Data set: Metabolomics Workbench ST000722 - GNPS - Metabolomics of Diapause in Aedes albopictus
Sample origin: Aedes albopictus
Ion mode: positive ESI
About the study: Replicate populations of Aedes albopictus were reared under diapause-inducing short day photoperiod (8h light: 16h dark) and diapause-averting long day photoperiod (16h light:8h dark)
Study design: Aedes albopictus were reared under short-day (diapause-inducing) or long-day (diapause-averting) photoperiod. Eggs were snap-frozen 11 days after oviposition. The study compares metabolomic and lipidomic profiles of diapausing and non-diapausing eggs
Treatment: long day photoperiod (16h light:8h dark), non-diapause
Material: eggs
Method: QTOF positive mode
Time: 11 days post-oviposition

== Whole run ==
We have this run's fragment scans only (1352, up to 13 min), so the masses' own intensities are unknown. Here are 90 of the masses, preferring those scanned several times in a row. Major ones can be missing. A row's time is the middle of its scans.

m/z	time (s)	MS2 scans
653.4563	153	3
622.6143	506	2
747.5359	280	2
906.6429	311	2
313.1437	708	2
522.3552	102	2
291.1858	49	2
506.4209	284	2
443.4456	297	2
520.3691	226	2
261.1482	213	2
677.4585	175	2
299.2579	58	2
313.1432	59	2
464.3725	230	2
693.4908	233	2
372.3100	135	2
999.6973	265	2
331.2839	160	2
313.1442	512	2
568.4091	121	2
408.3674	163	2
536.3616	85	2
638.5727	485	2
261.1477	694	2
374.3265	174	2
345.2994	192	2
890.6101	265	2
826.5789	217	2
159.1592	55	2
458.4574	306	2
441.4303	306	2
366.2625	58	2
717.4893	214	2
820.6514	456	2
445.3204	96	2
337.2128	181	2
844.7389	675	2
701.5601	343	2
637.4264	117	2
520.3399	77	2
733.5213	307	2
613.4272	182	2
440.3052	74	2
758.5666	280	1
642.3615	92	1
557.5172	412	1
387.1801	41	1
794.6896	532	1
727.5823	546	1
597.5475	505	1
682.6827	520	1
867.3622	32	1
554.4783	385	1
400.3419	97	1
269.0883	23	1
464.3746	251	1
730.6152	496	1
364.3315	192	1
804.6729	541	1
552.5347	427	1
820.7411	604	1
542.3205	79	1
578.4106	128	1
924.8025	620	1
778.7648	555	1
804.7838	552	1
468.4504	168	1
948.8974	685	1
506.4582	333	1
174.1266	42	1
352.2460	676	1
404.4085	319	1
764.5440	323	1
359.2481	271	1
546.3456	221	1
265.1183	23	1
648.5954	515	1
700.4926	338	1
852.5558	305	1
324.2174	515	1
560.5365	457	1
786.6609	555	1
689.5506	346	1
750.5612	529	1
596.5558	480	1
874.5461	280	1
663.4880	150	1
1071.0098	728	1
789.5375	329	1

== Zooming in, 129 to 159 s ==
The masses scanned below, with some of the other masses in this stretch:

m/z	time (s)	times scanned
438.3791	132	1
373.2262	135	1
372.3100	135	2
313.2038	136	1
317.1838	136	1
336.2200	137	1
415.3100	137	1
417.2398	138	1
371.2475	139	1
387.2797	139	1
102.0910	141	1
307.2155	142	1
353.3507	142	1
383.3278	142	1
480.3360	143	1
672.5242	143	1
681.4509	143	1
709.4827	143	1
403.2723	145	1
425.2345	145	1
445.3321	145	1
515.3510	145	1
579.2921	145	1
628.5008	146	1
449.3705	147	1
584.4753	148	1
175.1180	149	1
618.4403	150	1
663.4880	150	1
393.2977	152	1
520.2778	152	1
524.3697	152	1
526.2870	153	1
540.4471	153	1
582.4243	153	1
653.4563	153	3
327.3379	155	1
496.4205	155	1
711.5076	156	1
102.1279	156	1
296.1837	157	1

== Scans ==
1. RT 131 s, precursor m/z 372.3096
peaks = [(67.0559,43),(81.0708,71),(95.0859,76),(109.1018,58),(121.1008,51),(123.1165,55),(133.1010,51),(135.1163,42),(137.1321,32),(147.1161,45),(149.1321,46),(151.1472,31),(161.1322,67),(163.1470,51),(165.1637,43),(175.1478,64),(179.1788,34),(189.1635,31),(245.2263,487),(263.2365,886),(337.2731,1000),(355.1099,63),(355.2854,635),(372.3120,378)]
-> [M+NH4]+ of MG 18:2, C21H38O4.
Peaks: 372.3120 = C21H42NO4+ precursor | 355.2854 = C21H39O4+ | 337.2731 = C21H37O3+ | 263.2365 = C18H31O+ | 245.2263 = C18H29+ | 175.1478 = C13H19+ | 165.1637 = C12H21+ | 163.1470 = C12H19+ | 161.1322 = C12H17+ | 149.1321 = C11H17+ | 147.1161 = C11H15+ | 135.1163 = C10H15+ | 133.1010 = C10H13+ | 123.1165 = C9H15+ | 121.1008 = C9H13+ | 109.1018 = C8H13+ | 95.0859 = C7H11+ | 81.0708 = C6H9+

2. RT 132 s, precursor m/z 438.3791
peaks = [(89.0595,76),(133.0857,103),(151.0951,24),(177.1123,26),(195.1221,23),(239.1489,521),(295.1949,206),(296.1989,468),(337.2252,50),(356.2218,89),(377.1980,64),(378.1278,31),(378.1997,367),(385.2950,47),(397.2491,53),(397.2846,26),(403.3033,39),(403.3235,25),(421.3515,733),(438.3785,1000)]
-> Likely formula C23H48O6 ([M+NH4]+, ion C23H52NO6+). Likely class: Organooxygen compounds.
Candidates for C23H48O6 [M+NH4]+, with the chance of each: 2-[2-[2-[2-(2-tridecoxyethoxy)ethoxy]ethoxy]ethoxy]ethanol, CCCCCCCCCCCCCOCCOCCOCCOCCOCCO: 0.40 | something else: 0.60
Peaks: 438.3785 = C23H52NO6+ precursor | 421.3515 = C23H49O6+ | 239.1489 = C10H23O6+

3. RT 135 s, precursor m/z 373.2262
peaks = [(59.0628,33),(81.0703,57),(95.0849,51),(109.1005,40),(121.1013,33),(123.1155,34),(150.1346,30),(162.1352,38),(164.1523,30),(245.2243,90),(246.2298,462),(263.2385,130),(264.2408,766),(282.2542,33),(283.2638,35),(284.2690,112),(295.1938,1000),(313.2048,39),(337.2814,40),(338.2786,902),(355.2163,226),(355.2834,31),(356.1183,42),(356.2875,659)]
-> Neutral losses: H2O to 355.2163. Fragments with one fitting formula: 95.0849 C7H11+, 81.0703 C6H9+.

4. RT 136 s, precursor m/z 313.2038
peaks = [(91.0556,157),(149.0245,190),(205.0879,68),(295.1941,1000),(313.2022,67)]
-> Neutral losses: H2O to 295.1941. Formula candidates: C16H30N2O2P+, score 0.46.

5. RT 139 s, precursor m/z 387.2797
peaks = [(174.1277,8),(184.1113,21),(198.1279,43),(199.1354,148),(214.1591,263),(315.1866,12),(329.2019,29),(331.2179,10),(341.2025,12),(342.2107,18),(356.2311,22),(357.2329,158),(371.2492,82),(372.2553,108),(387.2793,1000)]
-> The ion is C27H35N2+.
Peaks: 387.2793 = C27H35N2+ precursor | 372.2553 = C26H32N2+• | 371.2492 = C26H31N2+ | 357.2329 = C25H29N2+ | 329.2019 = C23H25N2+ | 315.1866 = C22H23N2+ | 214.1591 = C15H20N+ | 199.1354 = C14H17N+• | 198.1279 = C14H16N+ | 184.1113 = C13H14N+

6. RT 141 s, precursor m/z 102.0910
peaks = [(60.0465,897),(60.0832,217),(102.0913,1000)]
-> Best ion formula, uncertain: C5H12NO+.

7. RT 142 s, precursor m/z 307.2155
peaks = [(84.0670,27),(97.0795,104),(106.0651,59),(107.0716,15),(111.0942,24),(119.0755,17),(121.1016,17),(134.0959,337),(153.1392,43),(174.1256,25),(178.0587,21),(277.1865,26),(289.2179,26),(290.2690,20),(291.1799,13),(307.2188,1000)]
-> Fragments with one fitting formula: 153.1392 C9H17N2+, 134.0959 C9H12N+, 121.1016 C9H13+, 106.0651 C7H8N+.

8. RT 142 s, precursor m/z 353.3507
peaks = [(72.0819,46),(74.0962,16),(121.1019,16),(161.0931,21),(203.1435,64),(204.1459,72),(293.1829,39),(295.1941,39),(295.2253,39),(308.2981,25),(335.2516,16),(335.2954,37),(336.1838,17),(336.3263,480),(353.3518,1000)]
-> Likely the lipid FA 18:1 amide of putrescine (C22H44N2O, [M+H]+).
Peaks: 353.3518 = C22H45N2O+ precursor | 336.3263 = C22H42NO+

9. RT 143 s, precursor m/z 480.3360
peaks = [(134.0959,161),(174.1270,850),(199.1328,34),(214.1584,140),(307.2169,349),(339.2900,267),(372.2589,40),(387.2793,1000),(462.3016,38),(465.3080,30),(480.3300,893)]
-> Fragments with one fitting formula: 174.1270 C12H16N+, 134.0959 C9H12N+.

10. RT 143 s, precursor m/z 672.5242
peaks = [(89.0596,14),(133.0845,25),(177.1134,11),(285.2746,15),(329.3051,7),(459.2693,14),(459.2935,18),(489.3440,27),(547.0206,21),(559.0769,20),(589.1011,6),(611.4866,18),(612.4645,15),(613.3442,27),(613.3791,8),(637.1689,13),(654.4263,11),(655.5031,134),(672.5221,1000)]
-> The ion is C34H74NO11+. This scan alone may not settle the call.

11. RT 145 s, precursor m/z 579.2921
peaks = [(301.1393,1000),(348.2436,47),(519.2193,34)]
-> The ion is C32H44NaO8+. This scan alone may not settle the call.
Peaks: 301.1393 = C16H22NaO4+

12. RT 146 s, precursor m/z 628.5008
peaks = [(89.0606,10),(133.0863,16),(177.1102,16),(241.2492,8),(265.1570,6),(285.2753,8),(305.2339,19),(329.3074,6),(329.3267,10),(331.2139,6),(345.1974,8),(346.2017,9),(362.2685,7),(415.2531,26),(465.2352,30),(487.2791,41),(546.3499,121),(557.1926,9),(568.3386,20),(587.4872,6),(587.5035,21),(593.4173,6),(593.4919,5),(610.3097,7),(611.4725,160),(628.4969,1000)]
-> Tentatively CCCCCCCCCCCCCCOCCOCCOCCOCCOCCOCCOCCOCCOCCO or a related isomer (C32H66O10, [M+NH4]+).

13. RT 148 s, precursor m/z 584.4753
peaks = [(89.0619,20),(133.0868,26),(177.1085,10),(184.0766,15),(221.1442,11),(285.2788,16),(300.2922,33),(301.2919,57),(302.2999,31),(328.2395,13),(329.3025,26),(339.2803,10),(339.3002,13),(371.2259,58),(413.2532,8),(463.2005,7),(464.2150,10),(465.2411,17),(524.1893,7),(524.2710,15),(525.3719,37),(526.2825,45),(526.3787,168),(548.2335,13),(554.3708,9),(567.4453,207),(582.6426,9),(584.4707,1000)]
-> The ion is C30H66NO9+. This scan alone may not settle the call.

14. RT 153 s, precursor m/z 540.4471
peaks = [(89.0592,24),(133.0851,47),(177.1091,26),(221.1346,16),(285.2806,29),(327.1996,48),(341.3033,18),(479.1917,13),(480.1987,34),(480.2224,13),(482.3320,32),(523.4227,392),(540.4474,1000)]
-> Tentatively CCCCCCCCCCCCCCOCCOCCOCCOCCOCCOCCOCCO or a related isomer (C28H58O8, [M+NH4]+). Likely class: Organooxygen compounds. This scan alone may not settle the call.
Peaks: 540.4474 = C28H62NO8+ precursor | 523.4227 = C28H59O8+ | 327.1996 = C14H31O8+

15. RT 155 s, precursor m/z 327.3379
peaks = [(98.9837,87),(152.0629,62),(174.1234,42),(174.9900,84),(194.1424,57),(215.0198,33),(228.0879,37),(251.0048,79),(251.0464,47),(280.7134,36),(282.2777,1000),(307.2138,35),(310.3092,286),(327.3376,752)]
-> Likely formula C20H42N2O ([M+H]+, ion C20H43N2O+).
Peaks: 327.3376 = C20H43N2O+ precursor | 310.3092 = C20H40NO+ | 282.2777 = C18H36NO+

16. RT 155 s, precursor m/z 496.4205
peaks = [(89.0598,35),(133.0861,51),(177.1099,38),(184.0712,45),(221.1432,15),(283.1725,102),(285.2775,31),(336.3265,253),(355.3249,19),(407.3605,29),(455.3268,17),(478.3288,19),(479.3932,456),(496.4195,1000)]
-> Best ion formula, uncertain: C26H58NO7+.
Candidates for C26H54O7 [M+NH4]+, with the chance of each: 3,6,9,12,15,18-Hexaoxadotriacontan-1-ol, CCCCCCCCCCCCCCOCCOCCOCCOCCOCCOCCO: 0.40 | something else: 0.60
Peaks: 496.4195 = C26H58NO7+ precursor | 479.3932 = C26H55O7+ | 283.1725 = C12H27O7+

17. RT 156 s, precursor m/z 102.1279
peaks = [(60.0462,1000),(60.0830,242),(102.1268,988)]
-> Best ion formula, uncertain: C6H16N+.

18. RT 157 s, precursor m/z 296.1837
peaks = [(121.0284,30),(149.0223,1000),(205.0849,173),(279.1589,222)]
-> [M+NH4]+ of C16H22O4; probably Dibutyl phthalate, CCCCOC(=O)c1ccccc1C(=O)OCCCC or a near isomer. Likely class: Benzene and substituted derivatives.
Candidates for C16H22O4 [M+NH4]+, with the chance of each: Dibutyl phthalate, CCCCOC(=O)c1ccccc1C(=O)OCCCC: 0.45 | Diisobutyl phthalate, CC(C)COC(=O)c1ccccc1C(=O)OCC(C)C: 0.03 | something else: 0.52
Peaks: 279.1589 = C16H23O4+ | 149.0223 = C8H5O3+

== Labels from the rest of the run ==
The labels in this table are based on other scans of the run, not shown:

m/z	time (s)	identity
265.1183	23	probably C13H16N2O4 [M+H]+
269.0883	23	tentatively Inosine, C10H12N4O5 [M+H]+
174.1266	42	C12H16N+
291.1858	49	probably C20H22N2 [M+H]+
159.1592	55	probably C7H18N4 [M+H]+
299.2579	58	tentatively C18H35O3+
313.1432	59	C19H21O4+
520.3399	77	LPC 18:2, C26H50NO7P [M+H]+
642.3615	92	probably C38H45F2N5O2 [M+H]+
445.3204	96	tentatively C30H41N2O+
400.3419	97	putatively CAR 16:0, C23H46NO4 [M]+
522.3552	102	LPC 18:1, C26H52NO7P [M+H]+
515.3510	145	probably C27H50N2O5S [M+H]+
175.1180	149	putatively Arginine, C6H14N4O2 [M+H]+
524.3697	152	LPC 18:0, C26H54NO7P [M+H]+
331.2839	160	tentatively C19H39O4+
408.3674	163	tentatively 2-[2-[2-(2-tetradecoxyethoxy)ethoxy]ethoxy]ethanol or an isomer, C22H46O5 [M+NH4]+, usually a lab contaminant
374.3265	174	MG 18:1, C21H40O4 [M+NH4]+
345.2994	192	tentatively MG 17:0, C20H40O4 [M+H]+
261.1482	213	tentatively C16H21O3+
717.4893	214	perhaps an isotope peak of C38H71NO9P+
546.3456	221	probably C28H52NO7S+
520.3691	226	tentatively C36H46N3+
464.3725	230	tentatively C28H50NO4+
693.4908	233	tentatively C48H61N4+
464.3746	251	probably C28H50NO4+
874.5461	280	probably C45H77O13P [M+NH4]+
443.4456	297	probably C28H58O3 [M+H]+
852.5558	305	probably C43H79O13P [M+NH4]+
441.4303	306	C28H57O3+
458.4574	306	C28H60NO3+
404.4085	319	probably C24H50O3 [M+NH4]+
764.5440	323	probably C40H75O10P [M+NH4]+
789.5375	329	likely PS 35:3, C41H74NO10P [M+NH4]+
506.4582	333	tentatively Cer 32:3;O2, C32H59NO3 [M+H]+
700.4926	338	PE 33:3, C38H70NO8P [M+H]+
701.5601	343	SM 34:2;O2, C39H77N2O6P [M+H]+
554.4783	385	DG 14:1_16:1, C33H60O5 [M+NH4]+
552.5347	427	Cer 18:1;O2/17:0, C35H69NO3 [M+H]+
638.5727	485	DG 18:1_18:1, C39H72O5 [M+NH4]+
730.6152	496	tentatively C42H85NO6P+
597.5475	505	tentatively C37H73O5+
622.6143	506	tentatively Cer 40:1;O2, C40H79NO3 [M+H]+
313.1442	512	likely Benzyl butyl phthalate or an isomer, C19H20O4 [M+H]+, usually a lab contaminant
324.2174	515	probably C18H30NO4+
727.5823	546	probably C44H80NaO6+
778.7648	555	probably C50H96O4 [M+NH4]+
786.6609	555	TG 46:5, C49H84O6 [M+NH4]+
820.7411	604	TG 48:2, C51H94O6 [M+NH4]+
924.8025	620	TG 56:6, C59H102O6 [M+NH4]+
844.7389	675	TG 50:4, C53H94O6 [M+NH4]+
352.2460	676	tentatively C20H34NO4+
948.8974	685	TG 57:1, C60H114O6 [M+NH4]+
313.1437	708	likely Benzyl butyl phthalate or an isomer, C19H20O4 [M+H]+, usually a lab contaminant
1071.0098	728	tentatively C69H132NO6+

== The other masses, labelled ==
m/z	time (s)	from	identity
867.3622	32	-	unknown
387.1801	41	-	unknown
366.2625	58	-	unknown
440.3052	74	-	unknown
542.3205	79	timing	probably [M+Na]+ of the molecule that gives 520.3399 (LPC 18:2)
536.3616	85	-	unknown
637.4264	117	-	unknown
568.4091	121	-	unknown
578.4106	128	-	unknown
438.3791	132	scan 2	probably C23H48O6 [M+NH4]+
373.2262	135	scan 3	unknown
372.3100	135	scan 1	MG 18:2, C21H38O4 [M+NH4]+
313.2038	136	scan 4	unknown
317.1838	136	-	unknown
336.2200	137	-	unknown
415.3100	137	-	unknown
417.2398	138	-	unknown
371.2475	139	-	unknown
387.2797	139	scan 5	C27H35N2+
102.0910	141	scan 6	tentatively C5H12NO+
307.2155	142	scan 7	unknown
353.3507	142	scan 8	likely FA 18:1 amide of putrescine, C22H44N2O [M+H]+
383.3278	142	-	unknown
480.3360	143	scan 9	unknown
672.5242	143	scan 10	probably C34H74NO11+, in a PEG-type series, so probably a contaminant
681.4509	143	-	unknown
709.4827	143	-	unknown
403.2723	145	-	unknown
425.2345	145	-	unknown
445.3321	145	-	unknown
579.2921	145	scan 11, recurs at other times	probably C32H44NaO8+ (perhaps background, or a peak's tail)
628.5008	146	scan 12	tentatively CCCCCCCCCCCCCCOCCOCCOCCOCCOCCOCCOCCOCCOCCO or an isomer, C32H66O10 [M+NH4]+, usually a lab contaminant
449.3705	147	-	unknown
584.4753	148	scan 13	probably C30H66NO9+, in a PEG-type series, so probably a contaminant
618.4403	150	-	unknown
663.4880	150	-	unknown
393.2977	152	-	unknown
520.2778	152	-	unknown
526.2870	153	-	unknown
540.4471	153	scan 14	tentatively CCCCCCCCCCCCCCOCCOCCOCCOCCOCCOCCOCCO or an isomer, C28H58O8 [M+NH4]+, usually a lab contaminant
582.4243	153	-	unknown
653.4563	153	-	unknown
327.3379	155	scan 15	probably C20H42N2O [M+H]+
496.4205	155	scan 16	tentatively C26H58NO7+, in a PEG-type series, so probably a contaminant
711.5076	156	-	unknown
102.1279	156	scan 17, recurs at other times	tentatively C6H16N+ (perhaps background, or a peak's tail)
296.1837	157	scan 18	likely Dibutyl phthalate or an isomer, C16H22O4 [M+NH4]+, usually a lab contaminant
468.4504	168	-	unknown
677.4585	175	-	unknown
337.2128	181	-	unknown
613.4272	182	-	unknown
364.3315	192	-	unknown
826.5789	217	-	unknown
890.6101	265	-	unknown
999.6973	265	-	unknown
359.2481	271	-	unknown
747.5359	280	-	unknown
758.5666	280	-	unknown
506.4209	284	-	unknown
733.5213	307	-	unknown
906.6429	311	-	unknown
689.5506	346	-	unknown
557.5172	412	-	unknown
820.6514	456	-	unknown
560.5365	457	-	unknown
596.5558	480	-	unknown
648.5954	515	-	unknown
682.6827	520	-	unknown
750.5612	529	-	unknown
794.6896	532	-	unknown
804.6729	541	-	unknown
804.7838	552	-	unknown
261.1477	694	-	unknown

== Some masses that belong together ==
- At 77 s, 2 masses probably come from one molecule, LPC 18:2 (C26H50NO7P): 520.3399 [M+H]+ and 542.3205 [M+Na]+.